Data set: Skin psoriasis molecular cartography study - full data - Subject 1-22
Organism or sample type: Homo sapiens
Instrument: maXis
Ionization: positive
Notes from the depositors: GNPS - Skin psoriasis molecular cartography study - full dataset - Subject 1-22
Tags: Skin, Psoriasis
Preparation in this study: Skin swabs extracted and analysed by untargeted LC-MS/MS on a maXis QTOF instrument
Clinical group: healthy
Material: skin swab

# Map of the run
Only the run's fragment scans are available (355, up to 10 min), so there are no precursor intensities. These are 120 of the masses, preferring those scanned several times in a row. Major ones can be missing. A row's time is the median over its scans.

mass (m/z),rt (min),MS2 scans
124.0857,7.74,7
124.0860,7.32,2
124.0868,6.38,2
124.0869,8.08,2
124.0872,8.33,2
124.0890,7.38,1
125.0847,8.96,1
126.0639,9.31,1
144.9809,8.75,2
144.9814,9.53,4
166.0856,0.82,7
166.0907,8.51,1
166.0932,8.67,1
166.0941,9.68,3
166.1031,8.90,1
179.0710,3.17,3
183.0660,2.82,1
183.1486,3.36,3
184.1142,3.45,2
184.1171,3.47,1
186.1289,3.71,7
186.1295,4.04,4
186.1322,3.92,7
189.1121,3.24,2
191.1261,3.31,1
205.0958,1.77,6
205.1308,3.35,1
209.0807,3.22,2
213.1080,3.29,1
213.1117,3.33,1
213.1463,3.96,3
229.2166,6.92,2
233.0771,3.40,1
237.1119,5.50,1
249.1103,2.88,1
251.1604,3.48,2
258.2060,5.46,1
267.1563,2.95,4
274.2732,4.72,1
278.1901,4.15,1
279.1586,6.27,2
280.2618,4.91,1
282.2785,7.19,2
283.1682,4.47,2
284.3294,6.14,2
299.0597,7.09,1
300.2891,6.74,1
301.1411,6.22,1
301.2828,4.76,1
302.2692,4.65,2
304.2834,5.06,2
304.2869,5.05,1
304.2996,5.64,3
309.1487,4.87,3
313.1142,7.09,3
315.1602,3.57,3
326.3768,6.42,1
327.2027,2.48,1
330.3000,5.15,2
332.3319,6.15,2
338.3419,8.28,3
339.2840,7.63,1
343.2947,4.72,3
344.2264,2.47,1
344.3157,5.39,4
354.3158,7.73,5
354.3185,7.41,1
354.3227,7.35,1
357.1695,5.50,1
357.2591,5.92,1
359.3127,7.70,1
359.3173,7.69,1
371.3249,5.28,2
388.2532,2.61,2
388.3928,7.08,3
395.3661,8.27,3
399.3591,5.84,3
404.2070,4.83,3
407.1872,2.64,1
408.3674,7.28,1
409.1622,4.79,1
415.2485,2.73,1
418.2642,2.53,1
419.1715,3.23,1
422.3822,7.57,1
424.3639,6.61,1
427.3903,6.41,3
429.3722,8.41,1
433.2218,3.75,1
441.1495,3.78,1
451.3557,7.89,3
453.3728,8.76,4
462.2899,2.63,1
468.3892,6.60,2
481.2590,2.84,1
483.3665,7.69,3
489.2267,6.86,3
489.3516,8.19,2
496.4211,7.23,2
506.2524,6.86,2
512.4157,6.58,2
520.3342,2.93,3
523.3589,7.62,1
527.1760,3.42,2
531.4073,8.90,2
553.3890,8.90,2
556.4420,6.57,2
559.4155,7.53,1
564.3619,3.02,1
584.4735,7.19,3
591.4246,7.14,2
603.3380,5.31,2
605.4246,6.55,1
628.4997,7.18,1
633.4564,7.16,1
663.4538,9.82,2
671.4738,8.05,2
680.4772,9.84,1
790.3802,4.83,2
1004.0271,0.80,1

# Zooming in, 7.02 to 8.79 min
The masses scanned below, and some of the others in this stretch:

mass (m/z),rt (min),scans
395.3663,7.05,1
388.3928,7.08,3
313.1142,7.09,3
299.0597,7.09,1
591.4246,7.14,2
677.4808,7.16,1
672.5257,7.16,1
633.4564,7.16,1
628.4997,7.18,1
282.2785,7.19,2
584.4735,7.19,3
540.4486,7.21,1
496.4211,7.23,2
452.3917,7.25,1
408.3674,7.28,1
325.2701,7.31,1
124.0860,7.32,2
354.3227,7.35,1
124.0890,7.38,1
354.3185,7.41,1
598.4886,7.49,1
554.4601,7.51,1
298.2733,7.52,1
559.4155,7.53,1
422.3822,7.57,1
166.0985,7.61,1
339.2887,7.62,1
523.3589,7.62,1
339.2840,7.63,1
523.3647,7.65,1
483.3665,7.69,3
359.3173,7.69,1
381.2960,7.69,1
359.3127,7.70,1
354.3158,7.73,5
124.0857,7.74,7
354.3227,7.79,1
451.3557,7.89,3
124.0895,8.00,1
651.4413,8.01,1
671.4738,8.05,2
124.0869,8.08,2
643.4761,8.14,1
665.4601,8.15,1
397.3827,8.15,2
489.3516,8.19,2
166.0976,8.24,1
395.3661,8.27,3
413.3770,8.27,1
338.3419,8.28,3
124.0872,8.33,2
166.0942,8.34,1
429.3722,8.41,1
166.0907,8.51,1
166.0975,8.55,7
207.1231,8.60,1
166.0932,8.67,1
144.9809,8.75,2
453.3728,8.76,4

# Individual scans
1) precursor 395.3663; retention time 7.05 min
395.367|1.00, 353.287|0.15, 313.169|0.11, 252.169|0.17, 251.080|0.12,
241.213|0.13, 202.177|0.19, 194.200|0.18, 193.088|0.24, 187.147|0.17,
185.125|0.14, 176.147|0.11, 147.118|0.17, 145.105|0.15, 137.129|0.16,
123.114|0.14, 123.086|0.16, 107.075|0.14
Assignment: Ion formula probably C29H47+. A better scan would help confirm this. Much of the strong signal is not assigned to this ion.

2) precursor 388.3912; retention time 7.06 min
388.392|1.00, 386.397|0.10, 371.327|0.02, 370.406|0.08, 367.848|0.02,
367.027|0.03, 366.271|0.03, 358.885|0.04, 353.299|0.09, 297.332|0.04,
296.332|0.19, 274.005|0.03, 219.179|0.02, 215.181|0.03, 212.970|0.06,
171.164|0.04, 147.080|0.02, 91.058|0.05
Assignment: [M]+ of C27H50N; probably N-Benzyldimethylstearyl ammonium, CCCCCCCCCCCCCCCCCC[N+](C)(C)Cc1ccccc1 or a near isomer.

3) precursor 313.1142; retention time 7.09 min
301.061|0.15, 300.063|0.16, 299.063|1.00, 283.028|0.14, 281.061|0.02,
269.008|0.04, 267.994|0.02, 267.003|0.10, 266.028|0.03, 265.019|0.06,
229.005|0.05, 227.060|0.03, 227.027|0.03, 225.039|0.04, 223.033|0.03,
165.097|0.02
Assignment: Likely siloxane background ion. Estimated probability 0.95.

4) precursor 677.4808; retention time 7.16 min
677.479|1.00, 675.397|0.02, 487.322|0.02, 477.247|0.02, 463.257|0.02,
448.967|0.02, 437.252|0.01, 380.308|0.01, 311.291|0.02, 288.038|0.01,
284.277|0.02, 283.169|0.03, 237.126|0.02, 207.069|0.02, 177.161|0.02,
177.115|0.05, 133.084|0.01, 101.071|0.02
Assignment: Ion formula probably C34H70NaO11+. This ion alone may not settle the call.

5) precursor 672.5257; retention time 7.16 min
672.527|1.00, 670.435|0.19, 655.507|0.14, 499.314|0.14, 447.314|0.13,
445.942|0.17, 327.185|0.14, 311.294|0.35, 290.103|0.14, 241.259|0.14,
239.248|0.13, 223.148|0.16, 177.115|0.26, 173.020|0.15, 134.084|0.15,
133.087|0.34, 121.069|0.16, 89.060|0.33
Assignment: Ion formula probably C34H74NO11+.

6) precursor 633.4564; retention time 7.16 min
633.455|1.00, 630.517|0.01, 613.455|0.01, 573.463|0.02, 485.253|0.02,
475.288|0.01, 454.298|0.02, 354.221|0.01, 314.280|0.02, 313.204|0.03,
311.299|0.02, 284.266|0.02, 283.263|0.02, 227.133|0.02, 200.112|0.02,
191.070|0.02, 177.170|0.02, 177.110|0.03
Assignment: Ion formula probably C32H66NaO10+. This ion alone may not settle the call.

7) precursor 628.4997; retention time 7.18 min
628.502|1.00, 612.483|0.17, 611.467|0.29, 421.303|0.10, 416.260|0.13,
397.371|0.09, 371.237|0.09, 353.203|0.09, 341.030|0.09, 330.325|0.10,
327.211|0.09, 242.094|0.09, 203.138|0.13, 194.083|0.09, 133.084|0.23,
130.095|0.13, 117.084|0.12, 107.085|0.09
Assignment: Composition C32H70NO10+; not identified further. A better scan would help confirm this.

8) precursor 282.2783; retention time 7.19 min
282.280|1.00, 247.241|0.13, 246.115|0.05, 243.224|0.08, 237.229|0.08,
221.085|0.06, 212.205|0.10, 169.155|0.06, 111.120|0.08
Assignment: Ion formula probably C18H36NO+.

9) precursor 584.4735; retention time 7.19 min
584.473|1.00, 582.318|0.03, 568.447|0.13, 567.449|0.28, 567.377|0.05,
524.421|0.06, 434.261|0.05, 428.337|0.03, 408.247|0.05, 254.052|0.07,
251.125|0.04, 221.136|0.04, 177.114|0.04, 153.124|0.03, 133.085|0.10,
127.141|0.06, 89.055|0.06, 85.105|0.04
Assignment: Tentatively CCCCCCCCCCCCCCOCCOCCOCCOCCOCCOCCOCCOCCO or a related isomer (C30H62O9, [M+NH4]+).

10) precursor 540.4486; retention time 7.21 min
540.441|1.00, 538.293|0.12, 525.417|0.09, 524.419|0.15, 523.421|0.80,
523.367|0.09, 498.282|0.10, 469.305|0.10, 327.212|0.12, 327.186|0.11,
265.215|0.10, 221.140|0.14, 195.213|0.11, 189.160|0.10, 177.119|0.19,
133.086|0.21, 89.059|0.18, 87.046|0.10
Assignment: Losses from the precursor: NH3 to 523.421. Fragments with one fitting formula: 89.059 C4H9O2+.

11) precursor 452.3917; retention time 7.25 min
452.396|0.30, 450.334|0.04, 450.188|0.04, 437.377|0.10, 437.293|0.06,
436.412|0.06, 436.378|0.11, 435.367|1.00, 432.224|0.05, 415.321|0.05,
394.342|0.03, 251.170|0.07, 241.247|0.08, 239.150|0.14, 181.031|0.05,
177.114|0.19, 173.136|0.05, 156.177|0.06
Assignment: Ion C24H54NO6+, likely [M+NH4]+ of C24H50O6; structure open. A better scan would help confirm this. Estimated probability 0.86.
Fragment ions: 239.150 C10H23O6+; 435.367 C24H51O6+; 452.396 precursor
Ranked candidates for C24H50O6 [M+NH4]+: CCCCCCCCCCCCCCOCCOCCOCCOCCOCCO, p=0.42; other, p=0.58

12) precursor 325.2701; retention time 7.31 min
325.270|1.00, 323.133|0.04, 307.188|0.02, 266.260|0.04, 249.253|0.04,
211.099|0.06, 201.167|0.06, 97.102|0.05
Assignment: Ion formula probably C18H38NaO3+. This ion alone may not settle the call.

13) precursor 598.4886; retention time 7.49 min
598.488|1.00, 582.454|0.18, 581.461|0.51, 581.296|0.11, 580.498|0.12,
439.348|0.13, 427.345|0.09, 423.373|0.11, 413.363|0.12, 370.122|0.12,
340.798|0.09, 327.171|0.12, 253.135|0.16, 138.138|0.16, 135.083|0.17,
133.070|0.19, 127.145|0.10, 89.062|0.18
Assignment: Ion formula probably C31H68NO9+. A better scan would help confirm this.

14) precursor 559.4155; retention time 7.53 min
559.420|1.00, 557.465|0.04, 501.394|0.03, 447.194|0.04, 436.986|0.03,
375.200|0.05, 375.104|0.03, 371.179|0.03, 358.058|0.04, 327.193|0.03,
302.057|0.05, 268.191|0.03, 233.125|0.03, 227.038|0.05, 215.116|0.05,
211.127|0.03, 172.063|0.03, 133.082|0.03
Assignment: Ion formula probably C29H60NaO8+. This ion alone may not settle the call.

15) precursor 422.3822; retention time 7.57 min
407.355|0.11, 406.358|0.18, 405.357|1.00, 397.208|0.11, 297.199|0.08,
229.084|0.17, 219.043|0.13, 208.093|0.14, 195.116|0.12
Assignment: Ion formula probably C23H52NO5+. A better scan would help confirm this. Estimated probability 0.73.
Fragment ions: 405.357 C23H49O5+
Ranked candidates for C23H48O5 [M+NH4]+: 2-[2-[2-(2-pentadecoxyethoxy)ethoxy]ethoxy]ethanol, CCCCCCCCCCCCCCCOCCOCCOCCOCCO, p=0.24; other, p=0.76

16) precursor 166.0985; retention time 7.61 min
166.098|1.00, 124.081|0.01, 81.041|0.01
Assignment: Ion formula probably C8H12N3O+. A better scan would help confirm this.

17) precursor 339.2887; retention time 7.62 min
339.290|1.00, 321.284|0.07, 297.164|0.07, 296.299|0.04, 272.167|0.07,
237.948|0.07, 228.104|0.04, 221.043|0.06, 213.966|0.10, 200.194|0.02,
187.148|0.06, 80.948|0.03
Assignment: Ion formula probably C21H39O3+. A better scan would help confirm this.

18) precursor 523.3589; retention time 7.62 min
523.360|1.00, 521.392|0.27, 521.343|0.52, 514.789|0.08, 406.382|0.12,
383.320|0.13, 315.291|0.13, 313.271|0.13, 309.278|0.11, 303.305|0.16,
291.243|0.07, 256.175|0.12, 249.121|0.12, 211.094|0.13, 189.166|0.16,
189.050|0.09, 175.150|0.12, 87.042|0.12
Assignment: Ion formula probably C28H52NaO7+. A better scan would help confirm this.

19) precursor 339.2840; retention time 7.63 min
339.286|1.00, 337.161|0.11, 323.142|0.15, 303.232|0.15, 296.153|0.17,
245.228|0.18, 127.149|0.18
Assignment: Ion formula probably C19H40NaO3+. This ion alone may not settle the call.

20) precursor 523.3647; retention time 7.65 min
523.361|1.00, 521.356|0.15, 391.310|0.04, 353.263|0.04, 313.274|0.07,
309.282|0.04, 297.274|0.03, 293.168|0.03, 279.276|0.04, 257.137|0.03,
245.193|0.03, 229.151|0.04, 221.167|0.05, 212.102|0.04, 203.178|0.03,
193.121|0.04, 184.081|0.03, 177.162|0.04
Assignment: Ion formula probably C28H52NaO7+. A better scan would help confirm this.

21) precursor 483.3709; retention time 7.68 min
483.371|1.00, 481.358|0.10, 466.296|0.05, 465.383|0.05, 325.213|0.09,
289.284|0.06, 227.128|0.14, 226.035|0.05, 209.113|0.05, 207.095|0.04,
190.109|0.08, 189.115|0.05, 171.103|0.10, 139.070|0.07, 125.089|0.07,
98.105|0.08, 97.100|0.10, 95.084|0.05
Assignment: Ion formula probably C28H51O6+. May be an in-source fragment.

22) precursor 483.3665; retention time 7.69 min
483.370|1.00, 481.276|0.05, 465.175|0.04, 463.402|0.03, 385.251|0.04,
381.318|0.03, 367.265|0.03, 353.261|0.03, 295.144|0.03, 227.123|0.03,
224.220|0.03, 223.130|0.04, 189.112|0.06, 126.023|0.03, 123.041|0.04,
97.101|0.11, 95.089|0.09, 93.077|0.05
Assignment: Ion formula probably C28H51O6+. May be an in-source fragment.

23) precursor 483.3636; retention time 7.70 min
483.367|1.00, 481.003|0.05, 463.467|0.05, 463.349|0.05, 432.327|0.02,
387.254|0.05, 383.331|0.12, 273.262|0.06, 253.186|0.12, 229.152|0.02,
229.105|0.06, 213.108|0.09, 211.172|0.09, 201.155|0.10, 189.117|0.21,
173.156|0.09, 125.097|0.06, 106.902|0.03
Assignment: Ion formula probably C28H51O6+. May be an in-source fragment.

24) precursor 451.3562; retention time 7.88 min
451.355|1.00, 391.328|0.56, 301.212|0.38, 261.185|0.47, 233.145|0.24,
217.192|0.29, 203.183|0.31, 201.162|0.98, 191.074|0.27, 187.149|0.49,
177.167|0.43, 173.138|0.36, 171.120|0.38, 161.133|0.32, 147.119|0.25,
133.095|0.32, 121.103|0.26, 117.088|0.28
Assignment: Composition C31H47O2+; not identified further. Much of the strong signal is not assigned to this ion.

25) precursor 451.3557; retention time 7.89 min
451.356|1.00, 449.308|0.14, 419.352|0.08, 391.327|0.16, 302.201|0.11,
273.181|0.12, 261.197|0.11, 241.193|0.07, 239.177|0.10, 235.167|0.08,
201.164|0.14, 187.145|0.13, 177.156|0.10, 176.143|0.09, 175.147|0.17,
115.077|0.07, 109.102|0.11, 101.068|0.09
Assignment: Composition C31H47O2+; not identified further. A better scan would help confirm this.

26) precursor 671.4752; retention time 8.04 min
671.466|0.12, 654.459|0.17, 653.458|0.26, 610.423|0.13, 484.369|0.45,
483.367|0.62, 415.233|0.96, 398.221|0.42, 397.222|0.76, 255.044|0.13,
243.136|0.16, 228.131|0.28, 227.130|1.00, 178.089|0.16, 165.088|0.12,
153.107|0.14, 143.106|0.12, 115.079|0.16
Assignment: Composition C37H67O10+; not identified further. A better scan would help confirm this.

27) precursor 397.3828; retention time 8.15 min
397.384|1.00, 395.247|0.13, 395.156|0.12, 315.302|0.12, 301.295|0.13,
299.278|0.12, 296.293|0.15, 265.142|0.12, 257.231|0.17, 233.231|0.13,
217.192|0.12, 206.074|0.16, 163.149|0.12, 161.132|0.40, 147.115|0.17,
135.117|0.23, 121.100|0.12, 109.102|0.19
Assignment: Composition C29H49+; not identified further. Much of the strong signal is not assigned to this ion.

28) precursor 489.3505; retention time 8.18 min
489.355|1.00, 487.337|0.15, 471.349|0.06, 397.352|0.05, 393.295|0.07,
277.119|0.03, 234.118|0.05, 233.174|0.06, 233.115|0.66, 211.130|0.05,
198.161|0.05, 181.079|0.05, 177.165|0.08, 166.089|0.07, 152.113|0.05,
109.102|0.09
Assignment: Ion C28H50NaO5+, likely [M+Na]+ of C28H50O5; structure open. A better scan would help confirm this. Estimated probability 0.76.
Fragment ions: 109.102 C8H13+; 211.130 C10H20NaO3+; 233.115 C12H18NaO3+; 233.174 C12H25O4+; 393.295 C22H42NaO4+; 489.355 precursor

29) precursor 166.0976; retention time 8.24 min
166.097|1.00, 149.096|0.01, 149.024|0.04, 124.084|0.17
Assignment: Ion formula probably C8H12N3O+. A better scan would help confirm this.

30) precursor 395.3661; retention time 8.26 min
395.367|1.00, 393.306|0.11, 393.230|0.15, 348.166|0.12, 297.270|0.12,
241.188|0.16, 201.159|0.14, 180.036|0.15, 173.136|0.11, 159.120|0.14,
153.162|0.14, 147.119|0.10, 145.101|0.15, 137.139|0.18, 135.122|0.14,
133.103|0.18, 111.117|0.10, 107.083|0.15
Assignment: Ion formula probably C29H47+. A better scan would help confirm this. Much of the strong signal is not assigned to this ion.

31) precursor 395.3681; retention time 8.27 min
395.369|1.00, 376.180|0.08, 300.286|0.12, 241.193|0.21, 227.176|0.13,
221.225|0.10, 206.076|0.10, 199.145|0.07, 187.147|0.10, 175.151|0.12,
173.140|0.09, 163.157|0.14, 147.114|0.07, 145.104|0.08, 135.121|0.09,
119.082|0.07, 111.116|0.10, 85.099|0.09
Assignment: Ion formula probably C29H47+. A better scan would help confirm this.

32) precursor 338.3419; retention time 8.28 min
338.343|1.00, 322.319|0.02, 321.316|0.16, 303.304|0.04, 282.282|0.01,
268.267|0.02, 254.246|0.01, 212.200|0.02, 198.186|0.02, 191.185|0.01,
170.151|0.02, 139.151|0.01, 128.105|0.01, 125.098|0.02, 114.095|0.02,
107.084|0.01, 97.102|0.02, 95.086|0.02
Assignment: A weak lead: FA 22:1 amide, C22H43NO, [M+H]+. Estimated probability 0.58.
Fragment ions: 95.086 C7H11+; 107.084 C8H11+; 198.186 C12H24NO+; 212.200 C13H26NO+; 254.246 C16H32NO+; 303.304 C22H39+; 321.316 C22H41O+; 338.343 precursor

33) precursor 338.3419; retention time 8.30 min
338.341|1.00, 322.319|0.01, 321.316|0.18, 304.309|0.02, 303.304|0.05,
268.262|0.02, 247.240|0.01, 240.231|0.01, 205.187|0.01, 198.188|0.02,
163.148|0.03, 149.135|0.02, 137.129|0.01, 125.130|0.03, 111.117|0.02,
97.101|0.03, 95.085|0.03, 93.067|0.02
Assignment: A weak lead: FA 22:1 amide, C22H43NO, [M+H]+. Estimated probability 0.58.
Fragment ions: 95.085 C7H11+; 97.101 C7H13+; 111.117 C8H15+; 163.148 C12H19+; 240.231 C15H30NO+; 268.262 C17H34NO+; 303.304 C22H39+; 321.316 C22H41O+; 338.341 precursor

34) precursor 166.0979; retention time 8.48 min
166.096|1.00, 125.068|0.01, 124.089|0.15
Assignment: Ion C8H12N3O+, likely [M+H]+ of C8H11N3O; structure open.

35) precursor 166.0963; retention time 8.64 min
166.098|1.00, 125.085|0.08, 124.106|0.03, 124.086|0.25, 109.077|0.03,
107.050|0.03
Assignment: Ion formula probably C8H12N3O+. A better scan would help confirm this. Estimated probability 0.63.
Fragment ions: 107.050 C7H7O+; 109.077 C6H9N2+; 124.086 C6H10N3+; 166.098 precursor
Ranked candidates for C8H11N3O [M+H]+: N-(4,6-dimethylpyrimidin-2-yl)acetamide, CC(=O)Nc1nc(C)cc(C)n1, p=0.10; other, p=0.90

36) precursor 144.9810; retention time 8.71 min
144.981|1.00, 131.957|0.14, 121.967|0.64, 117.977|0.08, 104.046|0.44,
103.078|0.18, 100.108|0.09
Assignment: Ion formula probably C2H7ClO3P+. A better scan would help confirm this. Much of the strong signal is not assigned to this ion.

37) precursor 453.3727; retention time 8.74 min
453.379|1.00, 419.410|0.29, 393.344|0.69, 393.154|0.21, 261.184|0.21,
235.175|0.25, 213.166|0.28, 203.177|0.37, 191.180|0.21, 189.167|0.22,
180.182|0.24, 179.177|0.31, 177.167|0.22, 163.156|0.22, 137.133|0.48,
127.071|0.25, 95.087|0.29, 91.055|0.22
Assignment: Fragments with one fitting formula: 163.156 C6H19N4O+, 137.133 C10H17+, 91.055 C7H7+.

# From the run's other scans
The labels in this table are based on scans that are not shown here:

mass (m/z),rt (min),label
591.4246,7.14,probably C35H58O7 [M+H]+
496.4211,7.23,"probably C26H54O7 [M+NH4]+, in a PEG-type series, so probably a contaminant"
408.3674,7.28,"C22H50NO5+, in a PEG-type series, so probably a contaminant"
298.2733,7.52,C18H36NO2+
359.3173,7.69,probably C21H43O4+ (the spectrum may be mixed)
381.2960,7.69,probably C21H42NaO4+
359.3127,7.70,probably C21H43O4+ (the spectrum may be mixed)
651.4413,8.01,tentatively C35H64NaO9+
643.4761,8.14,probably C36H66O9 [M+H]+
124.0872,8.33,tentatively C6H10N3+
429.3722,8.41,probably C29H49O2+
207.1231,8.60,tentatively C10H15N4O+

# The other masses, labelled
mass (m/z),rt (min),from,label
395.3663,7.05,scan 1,tentatively C29H47+ (the spectrum may be mixed)
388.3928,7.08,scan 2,"likely N-Benzyldimethylstearyl ammonium or an isomer, C27H50N [M]+, usually a lab contaminant"
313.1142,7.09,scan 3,probably a siloxane background ion
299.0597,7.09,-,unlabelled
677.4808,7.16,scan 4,tentatively C34H70NaO11+
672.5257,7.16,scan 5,"tentatively C34H74NO11+, in a PEG-type series, so probably a contaminant"
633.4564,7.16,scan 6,tentatively C32H66NaO10+
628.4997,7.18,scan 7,"probably C32H70NO10+, in a PEG-type series, so probably a contaminant"
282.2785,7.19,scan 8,tentatively C18H36NO+
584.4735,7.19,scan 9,"tentatively CCCCCCCCCCCCCCOCCOCCOCCOCCOCCOCCOCCOCCO or an isomer, C30H62O9 [M+NH4]+, usually a lab contaminant"
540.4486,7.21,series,"likely an ethoxylated polymer, in a series with steps of C2H4O"
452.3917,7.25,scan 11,"probably C24H50O6 [M+NH4]+, in a PEG-type series, so probably a contaminant"
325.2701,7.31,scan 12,tentatively C18H38NaO3+
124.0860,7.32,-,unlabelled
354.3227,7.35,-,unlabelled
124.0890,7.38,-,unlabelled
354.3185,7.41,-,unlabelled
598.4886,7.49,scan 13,tentatively C31H68NO9+
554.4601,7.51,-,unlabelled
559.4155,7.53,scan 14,tentatively C29H60NaO8+
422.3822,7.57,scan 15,tentatively C23H52NO5+
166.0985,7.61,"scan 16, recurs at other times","tentatively C8H12N3O+ (perhaps background, or a peak's tail)"
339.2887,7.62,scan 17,tentatively C21H39O3+
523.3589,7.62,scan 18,tentatively C28H52NaO7+
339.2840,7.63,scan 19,tentatively C19H40NaO3+
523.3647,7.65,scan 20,tentatively C28H52NaO7+
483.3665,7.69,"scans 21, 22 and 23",tentatively C28H51O6+
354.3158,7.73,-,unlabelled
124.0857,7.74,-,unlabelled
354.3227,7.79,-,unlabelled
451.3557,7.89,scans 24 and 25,probably C31H47O2+ (the spectrum may be mixed)
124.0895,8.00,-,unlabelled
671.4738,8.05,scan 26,probably C37H67O10+
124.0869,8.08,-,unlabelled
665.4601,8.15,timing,probably [M+Na]+ of the molecule that gives 643.4761 (C36H66O9)
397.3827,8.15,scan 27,probably C29H49+ (the spectrum may be mixed)
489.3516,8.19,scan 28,probably C28H50O5 [M+Na]+
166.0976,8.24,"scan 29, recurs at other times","tentatively C8H12N3O+ (perhaps background, or a peak's tail)"
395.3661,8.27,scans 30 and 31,tentatively C29H47+ (the spectrum may be mixed)
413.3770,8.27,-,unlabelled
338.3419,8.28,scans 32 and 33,"tentatively FA 22:1 amide, C22H43NO [M+H]+, usually a lab contaminant"
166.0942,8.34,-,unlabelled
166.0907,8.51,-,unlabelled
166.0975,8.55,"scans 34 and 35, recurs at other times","probably C8H11N3O [M+H]+ (perhaps background, or a peak's tail)"
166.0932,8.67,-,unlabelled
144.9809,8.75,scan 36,tentatively C2H7ClO3P+ (the spectrum may be mixed)
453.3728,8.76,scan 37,unlabelled

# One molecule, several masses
- At 8.14 min, 2 masses probably come from one molecule, C36H66O9: 643.4761 [M+H]+ and 665.4601 [M+Na]+.